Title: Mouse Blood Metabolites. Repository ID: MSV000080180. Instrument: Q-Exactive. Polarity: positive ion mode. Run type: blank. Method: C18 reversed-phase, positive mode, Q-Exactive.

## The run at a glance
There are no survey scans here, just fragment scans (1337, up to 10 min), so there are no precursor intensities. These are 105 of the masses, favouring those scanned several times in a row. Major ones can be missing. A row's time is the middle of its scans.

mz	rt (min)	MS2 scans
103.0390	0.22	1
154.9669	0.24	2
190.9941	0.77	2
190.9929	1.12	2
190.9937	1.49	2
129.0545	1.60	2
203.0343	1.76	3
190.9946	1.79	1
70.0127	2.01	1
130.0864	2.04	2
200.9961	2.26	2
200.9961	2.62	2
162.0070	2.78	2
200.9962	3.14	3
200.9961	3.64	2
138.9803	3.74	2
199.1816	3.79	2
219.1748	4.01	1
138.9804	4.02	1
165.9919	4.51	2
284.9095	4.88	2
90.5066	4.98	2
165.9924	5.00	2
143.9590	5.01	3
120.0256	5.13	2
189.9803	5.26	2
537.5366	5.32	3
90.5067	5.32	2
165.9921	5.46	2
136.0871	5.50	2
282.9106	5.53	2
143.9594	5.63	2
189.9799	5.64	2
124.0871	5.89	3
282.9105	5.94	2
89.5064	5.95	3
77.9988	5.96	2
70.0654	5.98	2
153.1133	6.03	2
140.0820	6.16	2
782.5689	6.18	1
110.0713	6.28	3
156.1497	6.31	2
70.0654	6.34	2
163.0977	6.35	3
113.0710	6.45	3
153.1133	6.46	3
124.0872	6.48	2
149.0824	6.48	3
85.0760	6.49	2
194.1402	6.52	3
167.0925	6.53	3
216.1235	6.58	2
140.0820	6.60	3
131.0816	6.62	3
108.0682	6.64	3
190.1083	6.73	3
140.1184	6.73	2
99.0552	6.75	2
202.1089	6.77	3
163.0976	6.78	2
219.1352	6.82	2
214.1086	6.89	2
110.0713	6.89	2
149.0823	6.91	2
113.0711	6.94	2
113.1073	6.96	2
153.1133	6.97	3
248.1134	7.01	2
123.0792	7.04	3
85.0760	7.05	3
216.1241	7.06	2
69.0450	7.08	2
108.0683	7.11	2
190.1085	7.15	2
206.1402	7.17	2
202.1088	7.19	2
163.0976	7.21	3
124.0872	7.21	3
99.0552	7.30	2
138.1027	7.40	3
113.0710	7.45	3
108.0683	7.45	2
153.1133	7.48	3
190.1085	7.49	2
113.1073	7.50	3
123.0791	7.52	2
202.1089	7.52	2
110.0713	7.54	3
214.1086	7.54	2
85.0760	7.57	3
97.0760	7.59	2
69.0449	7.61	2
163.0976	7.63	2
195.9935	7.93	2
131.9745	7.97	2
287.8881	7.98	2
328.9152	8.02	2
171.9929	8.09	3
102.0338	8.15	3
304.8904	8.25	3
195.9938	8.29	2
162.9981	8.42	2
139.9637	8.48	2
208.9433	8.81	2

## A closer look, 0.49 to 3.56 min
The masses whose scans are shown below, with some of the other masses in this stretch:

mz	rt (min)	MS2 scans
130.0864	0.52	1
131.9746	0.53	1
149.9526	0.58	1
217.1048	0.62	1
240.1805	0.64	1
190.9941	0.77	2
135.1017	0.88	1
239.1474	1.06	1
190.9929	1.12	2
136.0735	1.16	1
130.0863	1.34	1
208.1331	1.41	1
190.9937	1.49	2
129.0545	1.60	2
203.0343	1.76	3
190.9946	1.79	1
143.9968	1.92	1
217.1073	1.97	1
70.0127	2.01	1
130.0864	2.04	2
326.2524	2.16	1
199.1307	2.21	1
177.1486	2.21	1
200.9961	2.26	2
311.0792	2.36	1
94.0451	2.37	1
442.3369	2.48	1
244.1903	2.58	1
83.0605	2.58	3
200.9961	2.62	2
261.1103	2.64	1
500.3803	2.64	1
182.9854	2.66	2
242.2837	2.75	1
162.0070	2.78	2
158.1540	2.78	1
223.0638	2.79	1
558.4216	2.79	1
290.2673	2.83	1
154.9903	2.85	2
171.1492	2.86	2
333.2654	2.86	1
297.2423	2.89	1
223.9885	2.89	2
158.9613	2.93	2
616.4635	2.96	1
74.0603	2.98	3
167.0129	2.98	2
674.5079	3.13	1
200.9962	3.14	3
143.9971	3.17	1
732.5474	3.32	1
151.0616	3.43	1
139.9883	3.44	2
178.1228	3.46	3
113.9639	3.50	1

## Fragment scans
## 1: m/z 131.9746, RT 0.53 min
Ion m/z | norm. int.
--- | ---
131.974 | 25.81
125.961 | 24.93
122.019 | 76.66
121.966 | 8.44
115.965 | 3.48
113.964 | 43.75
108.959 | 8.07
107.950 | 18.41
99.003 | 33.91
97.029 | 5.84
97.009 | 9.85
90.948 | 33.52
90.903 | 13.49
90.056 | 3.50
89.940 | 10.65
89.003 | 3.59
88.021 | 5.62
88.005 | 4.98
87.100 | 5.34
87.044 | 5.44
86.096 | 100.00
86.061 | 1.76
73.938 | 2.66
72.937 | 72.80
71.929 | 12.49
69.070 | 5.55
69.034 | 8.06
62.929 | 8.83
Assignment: Likely iron adduct ion: FeC2H6NO2+.

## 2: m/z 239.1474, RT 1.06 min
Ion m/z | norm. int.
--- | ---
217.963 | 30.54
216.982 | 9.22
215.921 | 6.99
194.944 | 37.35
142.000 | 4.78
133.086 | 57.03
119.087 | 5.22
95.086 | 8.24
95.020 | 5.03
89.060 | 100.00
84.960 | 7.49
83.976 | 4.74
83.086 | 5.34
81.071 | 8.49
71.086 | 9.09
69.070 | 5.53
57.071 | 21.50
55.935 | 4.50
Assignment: [M+H]+ of C10H22O6; best candidate, uncertain: pentaethylene glycol, OCCOCCOCCOCCOCCO.
Candidates for C10H22O6 [M+H]+, with the chance of each: pentaethylene glycol, OCCOCCOCCOCCOCCO: 0.60 | something else: 0.40
Peaks: 133.086 C6H13O3+ (loss of C4H10O3) | 119.087 C9H11+ | 95.086 C7H11+ | 89.060 C4H9O2+ (loss of C6H14O4) | 83.086 C6H11+ | 81.071 C6H9+ | 71.086 C5H11+ (loss of C5H12O6) | 69.070 C5H9+ | 57.071 C4H9+ (loss of C6H14O6)

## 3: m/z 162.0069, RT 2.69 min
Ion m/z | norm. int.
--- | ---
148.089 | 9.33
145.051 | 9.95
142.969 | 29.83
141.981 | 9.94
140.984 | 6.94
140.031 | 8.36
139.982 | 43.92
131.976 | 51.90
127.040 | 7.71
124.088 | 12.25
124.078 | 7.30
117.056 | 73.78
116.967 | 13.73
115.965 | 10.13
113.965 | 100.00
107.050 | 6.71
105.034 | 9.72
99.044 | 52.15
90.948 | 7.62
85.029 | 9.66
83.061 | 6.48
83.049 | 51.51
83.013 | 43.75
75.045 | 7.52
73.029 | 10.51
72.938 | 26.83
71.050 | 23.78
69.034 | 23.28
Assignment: Likely inorganic or metal-containing ion. A better scan would help confirm this.

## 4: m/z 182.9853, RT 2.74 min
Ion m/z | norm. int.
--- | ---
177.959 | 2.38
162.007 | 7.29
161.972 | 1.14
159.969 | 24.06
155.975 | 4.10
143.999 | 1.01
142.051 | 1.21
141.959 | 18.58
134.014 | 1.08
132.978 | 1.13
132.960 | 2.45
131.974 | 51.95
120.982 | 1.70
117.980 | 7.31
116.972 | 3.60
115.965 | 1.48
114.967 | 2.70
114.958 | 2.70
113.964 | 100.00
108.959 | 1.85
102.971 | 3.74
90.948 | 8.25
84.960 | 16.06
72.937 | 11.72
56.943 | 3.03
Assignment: Likely inorganic or metal-containing ion.

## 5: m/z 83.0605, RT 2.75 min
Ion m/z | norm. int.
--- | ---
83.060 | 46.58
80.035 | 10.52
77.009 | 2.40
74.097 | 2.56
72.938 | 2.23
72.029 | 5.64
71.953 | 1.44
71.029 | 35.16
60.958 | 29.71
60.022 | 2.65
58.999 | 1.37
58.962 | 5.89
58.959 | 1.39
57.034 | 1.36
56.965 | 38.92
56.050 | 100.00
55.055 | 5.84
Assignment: [M+H]+ of C4H6N2; best candidate, uncertain: Fomepizole, Cc1cn[nH]c1.

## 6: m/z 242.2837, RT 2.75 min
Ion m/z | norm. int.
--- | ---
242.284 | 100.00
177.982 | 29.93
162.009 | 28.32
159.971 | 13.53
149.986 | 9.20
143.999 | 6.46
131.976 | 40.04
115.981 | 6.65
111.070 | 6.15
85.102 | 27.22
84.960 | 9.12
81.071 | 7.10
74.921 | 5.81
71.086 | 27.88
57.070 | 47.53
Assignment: The ion is C16H36N+. A better scan would help confirm this.

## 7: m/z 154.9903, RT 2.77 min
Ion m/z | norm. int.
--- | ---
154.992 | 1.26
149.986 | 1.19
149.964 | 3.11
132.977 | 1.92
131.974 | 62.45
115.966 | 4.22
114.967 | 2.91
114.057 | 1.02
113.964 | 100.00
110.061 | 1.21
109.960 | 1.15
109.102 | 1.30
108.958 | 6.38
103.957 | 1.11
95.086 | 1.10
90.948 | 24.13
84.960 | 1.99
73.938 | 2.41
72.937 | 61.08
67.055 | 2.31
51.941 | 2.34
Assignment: Likely inorganic or metal-containing ion.

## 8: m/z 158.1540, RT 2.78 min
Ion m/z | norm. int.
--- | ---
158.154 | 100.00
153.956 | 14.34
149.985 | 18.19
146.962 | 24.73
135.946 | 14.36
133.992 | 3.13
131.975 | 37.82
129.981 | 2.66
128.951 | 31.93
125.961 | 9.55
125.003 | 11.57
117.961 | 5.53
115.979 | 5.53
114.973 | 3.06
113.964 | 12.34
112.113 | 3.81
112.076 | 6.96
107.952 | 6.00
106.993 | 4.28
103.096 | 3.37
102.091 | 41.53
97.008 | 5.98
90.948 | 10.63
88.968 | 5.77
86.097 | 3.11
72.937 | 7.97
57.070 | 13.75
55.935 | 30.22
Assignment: Ion C9H20NO+, likely [M+H]+ of C9H19NO; structure open. Some main peaks are unassigned, so the spectrum may be mixed.

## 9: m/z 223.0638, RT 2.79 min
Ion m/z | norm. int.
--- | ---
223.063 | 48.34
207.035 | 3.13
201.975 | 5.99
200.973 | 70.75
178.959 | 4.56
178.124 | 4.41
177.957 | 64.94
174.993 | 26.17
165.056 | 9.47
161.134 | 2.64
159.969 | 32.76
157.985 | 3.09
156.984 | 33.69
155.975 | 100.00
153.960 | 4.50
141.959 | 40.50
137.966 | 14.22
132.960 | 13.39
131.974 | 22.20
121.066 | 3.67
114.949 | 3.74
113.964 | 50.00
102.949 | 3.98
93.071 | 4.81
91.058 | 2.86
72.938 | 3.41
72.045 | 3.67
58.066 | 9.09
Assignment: Likely inorganic or metal-containing ion. A better scan would help confirm this.

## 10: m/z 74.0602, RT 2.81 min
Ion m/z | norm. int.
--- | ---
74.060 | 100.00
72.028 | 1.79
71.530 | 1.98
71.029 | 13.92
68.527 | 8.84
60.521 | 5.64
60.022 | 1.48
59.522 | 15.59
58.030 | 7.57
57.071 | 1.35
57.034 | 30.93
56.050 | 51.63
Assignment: Ion C3H8NO+, likely [M+H]+ of C3H7NO; structure open.
Candidates for C3H7NO [M+H]+, with the chance of each: Aminoacetone, CC(=O)CN: 0.42 | Acetone oxime, CC(C)=NO: 0.06 | N-Methylacetamide, CNC(C)=O: 0.03 | 3-Aminopropanal, NCCC=O: 0.03 | something else: 0.46
Peaks: 74.060 C3H8NO+ precursor | 58.030 C2H4NO+ (loss of CH4) | 57.034 C3H5O+ (loss of NH3) | 56.050 C3H6N+ (loss of H2O)

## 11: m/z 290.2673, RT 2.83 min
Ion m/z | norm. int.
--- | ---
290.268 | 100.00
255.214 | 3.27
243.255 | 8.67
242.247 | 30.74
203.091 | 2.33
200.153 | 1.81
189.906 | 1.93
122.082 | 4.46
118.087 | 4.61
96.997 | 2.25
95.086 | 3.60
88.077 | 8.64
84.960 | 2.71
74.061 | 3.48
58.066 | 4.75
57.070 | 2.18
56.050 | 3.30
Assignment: Ion C16H36NO3+, likely [M+H]+ of C16H35NO3; structure open. Class: Organonitrogen compounds.
Candidates for C16H35NO3 [M+H]+, with the chance of each: N,N-bis(2-hydroxyethyl)dodecan-1-amine oxide, CCCCCCCCCCCC[N+]([O-])(CCO)CCO: 0.46 | something else: 0.54
Peaks: 290.268 C16H36NO3+ precursor | 242.247 C15H32NO+ (loss of CH4O2) | 122.082 C4H12NO3+ (loss of C12H24) | 118.087 C5H12NO2+ (loss of C11H24O) | 95.086 C7H11+ | 88.077 C4H10NO+ | 74.061 C3H8NO+ | 58.066 C3H8N+ | 57.070 C4H9+ | 56.050 C3H6N+

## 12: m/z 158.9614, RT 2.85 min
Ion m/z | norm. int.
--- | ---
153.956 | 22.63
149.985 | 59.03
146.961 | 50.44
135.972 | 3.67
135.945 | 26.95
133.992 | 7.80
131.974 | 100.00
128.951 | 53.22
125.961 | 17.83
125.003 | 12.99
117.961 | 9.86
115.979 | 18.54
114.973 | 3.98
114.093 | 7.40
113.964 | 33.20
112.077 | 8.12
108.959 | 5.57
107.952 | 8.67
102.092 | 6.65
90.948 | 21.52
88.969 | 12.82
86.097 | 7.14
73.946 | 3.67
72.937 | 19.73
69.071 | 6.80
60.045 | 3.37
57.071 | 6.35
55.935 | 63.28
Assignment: Likely salt cluster ion.

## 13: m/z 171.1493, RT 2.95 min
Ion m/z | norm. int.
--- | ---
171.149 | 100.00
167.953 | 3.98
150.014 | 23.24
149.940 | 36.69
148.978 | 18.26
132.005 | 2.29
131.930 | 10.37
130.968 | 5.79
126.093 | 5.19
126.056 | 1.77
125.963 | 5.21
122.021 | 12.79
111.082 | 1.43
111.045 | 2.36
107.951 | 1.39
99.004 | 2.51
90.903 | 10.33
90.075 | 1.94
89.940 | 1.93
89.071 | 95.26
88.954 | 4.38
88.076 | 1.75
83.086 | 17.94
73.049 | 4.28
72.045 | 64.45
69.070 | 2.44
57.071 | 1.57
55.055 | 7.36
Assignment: [M+H]+ of C9H18N2O; best candidate, uncertain: 3-Cyclohexyl-1,1-dimethylurea, CN(C)C(=O)NC1CCCCC1.
Candidates for C9H18N2O [M+H]+, with the chance of each: 3-Cyclohexyl-1,1-dimethylurea, CN(C)C(=O)NC1CCCCC1: 0.53 | something else: 0.47
Peaks: 171.149 C9H19N2O+ precursor | 126.093 C7H12NO+ (loss of C2H7N) | 89.071 C3H9N2O+ (loss of C6H10) | 83.086 C6H11+ (loss of C3H8N2O) | 72.045 C3H6NO+ (loss of C6H13N) | 55.055 C4H7+ (loss of C5H12N2O)

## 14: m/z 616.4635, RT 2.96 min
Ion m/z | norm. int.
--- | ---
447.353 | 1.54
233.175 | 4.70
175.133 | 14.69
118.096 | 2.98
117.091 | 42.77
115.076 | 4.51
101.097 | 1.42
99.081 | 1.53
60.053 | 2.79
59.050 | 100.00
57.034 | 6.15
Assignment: [M+NH4]+ of C30H62O11, probably PPG (10), CC(O)COC(C)COC(C)COC(C)COC(C)COC(C)COC(C)COC(C)COC(C)COC(C)CO.
Candidates for C30H62O11 [M+NH4]+, with the chance of each: PPG (10), CC(O)COC(C)COC(C)COC(C)COC(C)COC(C)COC(C)COC(C)COC(C)COC(C)CO: 0.81 | CC(O)COC(C)COC(C)COC(C)COC(C)COCC(C)OCC(C)OCC(C)OCC(C)OCC(C)O: 0.06 | something else: 0.13
Peaks: 233.175 C12H25O4+ | 175.133 C9H19O3+ | 117.091 C6H13O2+ | 115.076 C6H11O2+ | 59.050 C3H7O+ | 57.034 C3H5O+

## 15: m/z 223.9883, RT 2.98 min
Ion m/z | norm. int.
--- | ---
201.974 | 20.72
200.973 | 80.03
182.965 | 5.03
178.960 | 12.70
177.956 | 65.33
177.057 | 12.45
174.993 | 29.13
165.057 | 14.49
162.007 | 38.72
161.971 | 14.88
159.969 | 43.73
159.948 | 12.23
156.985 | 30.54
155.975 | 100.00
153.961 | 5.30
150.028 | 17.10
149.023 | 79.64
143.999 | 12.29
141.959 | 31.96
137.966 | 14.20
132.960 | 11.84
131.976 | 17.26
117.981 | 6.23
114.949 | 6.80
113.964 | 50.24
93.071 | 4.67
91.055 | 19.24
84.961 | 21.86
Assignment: Likely inorganic or metal-containing ion.

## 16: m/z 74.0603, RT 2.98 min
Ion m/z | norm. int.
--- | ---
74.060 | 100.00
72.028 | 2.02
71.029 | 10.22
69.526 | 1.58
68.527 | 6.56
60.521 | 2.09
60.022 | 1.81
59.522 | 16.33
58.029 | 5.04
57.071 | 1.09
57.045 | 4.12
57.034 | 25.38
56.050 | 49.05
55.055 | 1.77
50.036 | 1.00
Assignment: Ion C3H8NO+, likely [M+H]+ of C3H7NO; structure open.
Candidates for C3H7NO [M+H]+, with the chance of each: Aminoacetone, CC(=O)CN: 0.38 | Propanamide, CCC(N)=O: 0.04 | 3-Aminopropanal, NCCC=O: 0.03 | something else: 0.55
Peaks: 74.060 C3H8NO+ precursor | 58.029 C2H4NO+ (loss of CH4) | 57.034 C3H5O+ (loss of NH3) | 56.050 C3H6N+ (loss of H2O)

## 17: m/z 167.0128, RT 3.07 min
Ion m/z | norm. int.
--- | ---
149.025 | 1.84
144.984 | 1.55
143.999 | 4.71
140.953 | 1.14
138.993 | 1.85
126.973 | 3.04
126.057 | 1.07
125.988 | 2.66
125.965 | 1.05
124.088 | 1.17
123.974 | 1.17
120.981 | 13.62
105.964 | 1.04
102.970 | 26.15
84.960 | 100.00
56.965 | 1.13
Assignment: Likely inorganic or metal-containing ion.

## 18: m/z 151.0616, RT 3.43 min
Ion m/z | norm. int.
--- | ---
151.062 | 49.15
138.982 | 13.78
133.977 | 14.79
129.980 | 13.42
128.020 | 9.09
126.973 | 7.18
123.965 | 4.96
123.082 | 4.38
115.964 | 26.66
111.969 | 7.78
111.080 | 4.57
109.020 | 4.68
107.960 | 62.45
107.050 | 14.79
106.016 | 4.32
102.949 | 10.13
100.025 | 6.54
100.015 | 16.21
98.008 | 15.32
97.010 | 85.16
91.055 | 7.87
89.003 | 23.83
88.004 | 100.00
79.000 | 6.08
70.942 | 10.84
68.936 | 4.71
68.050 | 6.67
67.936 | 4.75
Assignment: Tentative composition C6H7N4O+. This spectrum alone may not be enough to confirm it. Some main peaks are unassigned, so the spectrum may be mixed.

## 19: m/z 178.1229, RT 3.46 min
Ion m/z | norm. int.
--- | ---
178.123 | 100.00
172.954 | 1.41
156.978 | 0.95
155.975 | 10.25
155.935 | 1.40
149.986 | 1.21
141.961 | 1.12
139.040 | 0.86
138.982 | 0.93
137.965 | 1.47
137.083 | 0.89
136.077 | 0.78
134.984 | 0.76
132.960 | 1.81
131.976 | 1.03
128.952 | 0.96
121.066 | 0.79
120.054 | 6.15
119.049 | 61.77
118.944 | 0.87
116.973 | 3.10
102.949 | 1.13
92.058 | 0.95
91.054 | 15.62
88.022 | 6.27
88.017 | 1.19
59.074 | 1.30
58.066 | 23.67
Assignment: The ion is C11H16NO+. A better scan would help confirm this.
Candidates for C11H16NO [M]+, with the chance of each: (3-formylphenyl)methyl-trimethylazanium, C[N+](C)(C)Cc1cccc(C=O)c1: 0.07 | (2-formylphenyl)methyl-trimethylazanium, C[N+](C)(C)Cc1ccccc1C=O: 0.04 | something else: 0.89
Peaks: 178.123 C11H16NO+ precursor | 119.049 C8H7O+ (loss of C3H9N) | 91.054 C7H7+ (loss of C4H9NO) | 58.066 C3H8N+ (loss of C8H8O)

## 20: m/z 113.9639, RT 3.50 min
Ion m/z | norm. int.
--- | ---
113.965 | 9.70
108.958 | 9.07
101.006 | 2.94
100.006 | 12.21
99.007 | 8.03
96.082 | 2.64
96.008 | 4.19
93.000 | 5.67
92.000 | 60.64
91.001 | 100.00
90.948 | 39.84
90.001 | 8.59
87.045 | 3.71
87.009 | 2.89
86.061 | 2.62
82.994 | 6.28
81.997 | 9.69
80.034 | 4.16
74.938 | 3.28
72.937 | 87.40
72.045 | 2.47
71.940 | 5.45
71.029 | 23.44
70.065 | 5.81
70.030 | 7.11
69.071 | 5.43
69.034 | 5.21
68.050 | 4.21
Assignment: No confident match or formula.

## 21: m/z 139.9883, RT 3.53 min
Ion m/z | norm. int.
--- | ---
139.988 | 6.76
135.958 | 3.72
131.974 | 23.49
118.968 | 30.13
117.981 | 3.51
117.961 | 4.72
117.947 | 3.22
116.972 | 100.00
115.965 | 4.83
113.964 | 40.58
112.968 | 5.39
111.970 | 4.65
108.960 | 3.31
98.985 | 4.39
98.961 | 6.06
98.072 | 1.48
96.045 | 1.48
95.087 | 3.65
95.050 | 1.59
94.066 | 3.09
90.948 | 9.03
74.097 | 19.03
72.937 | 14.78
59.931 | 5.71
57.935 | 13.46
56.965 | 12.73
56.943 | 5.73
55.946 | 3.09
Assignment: Likely inorganic or metal-containing ion.

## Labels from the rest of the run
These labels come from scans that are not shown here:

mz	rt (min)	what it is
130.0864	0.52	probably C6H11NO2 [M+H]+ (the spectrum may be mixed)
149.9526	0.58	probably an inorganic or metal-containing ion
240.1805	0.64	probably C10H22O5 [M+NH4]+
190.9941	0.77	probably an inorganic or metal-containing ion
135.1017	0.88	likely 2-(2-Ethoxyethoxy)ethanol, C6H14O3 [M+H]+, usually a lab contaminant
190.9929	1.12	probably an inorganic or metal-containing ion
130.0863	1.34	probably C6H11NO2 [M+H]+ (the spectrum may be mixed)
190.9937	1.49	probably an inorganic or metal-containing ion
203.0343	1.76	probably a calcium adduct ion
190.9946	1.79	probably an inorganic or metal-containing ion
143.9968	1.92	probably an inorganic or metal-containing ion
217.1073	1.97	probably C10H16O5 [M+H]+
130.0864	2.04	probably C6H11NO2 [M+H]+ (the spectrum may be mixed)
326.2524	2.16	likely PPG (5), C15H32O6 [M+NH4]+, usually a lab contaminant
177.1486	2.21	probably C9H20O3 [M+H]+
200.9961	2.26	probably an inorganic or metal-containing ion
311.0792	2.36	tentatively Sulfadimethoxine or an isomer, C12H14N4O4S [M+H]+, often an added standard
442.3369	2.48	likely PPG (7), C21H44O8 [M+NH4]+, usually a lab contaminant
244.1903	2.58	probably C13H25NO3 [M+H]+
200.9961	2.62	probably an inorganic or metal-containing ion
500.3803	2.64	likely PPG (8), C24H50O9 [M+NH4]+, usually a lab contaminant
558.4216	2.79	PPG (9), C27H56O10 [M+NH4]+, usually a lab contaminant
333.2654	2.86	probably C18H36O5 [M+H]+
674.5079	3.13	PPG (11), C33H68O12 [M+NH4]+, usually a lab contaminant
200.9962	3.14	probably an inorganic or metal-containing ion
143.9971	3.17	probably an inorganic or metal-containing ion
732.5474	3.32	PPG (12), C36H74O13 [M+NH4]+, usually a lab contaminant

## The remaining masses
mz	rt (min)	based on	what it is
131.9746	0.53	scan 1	probably an iron adduct ion
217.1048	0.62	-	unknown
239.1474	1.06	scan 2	tentatively pentaethylene glycol, C10H22O6 [M+H]+, usually a lab contaminant
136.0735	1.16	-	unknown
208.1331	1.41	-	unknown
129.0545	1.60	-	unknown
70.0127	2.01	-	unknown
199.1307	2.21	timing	probably [M+Na]+ of the molecule that gives 177.1486 (C9H20O3)
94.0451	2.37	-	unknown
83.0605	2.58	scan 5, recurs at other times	tentatively Fomepizole, C4H6N2 [M+H]+ (perhaps background, or a peak's tail)
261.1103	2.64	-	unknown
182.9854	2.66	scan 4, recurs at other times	probably an inorganic or metal-containing ion (perhaps background, or a peak's tail)
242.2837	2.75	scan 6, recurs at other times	probably C16H36N+ (perhaps background, or a peak's tail)
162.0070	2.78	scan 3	probably an inorganic or metal-containing ion
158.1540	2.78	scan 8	probably C9H19NO [M+H]+ (the spectrum may be mixed)
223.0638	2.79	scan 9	probably an inorganic or metal-containing ion
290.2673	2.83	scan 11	probably C16H35NO3 [M+H]+
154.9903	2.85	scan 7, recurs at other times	probably an inorganic or metal-containing ion (perhaps background, or a peak's tail)
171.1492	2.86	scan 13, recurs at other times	tentatively 3-Cyclohexyl-1,1-dimethylurea, C9H18N2O [M+H]+ (perhaps background, or a peak's tail)
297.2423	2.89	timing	probably [M+H-2H2O]+ of the molecule that gives 333.2654 (C18H36O5)
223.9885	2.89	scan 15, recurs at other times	probably an inorganic or metal-containing ion (perhaps background, or a peak's tail)
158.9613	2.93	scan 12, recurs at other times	probably a salt cluster ion (perhaps background, or a peak's tail)
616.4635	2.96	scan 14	likely PPG (10), C30H62O11 [M+NH4]+, usually a lab contaminant
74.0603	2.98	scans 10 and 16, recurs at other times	probably C3H7NO [M+H]+ (perhaps background, or a peak's tail)
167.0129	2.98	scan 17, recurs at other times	probably an inorganic or metal-containing ion (perhaps background, or a peak's tail)
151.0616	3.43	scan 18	tentatively C6H7N4O+ (the spectrum may be mixed)
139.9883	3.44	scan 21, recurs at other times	probably an inorganic or metal-containing ion (perhaps background, or a peak's tail)
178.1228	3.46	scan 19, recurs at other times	probably C11H16NO+ (perhaps background, or a peak's tail)
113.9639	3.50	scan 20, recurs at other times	unknown (perhaps background, or a peak's tail)

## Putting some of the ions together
- At 2.21 min, 2 masses probably come from one molecule, C9H20O3: 177.1486 [M+H]+ and 199.1307 [M+Na]+.
- At 2.86 min, 2 masses probably come from one molecule, C18H36O5: 333.2654 [M+H]+ and 297.2423 [M+H-2H2O]+.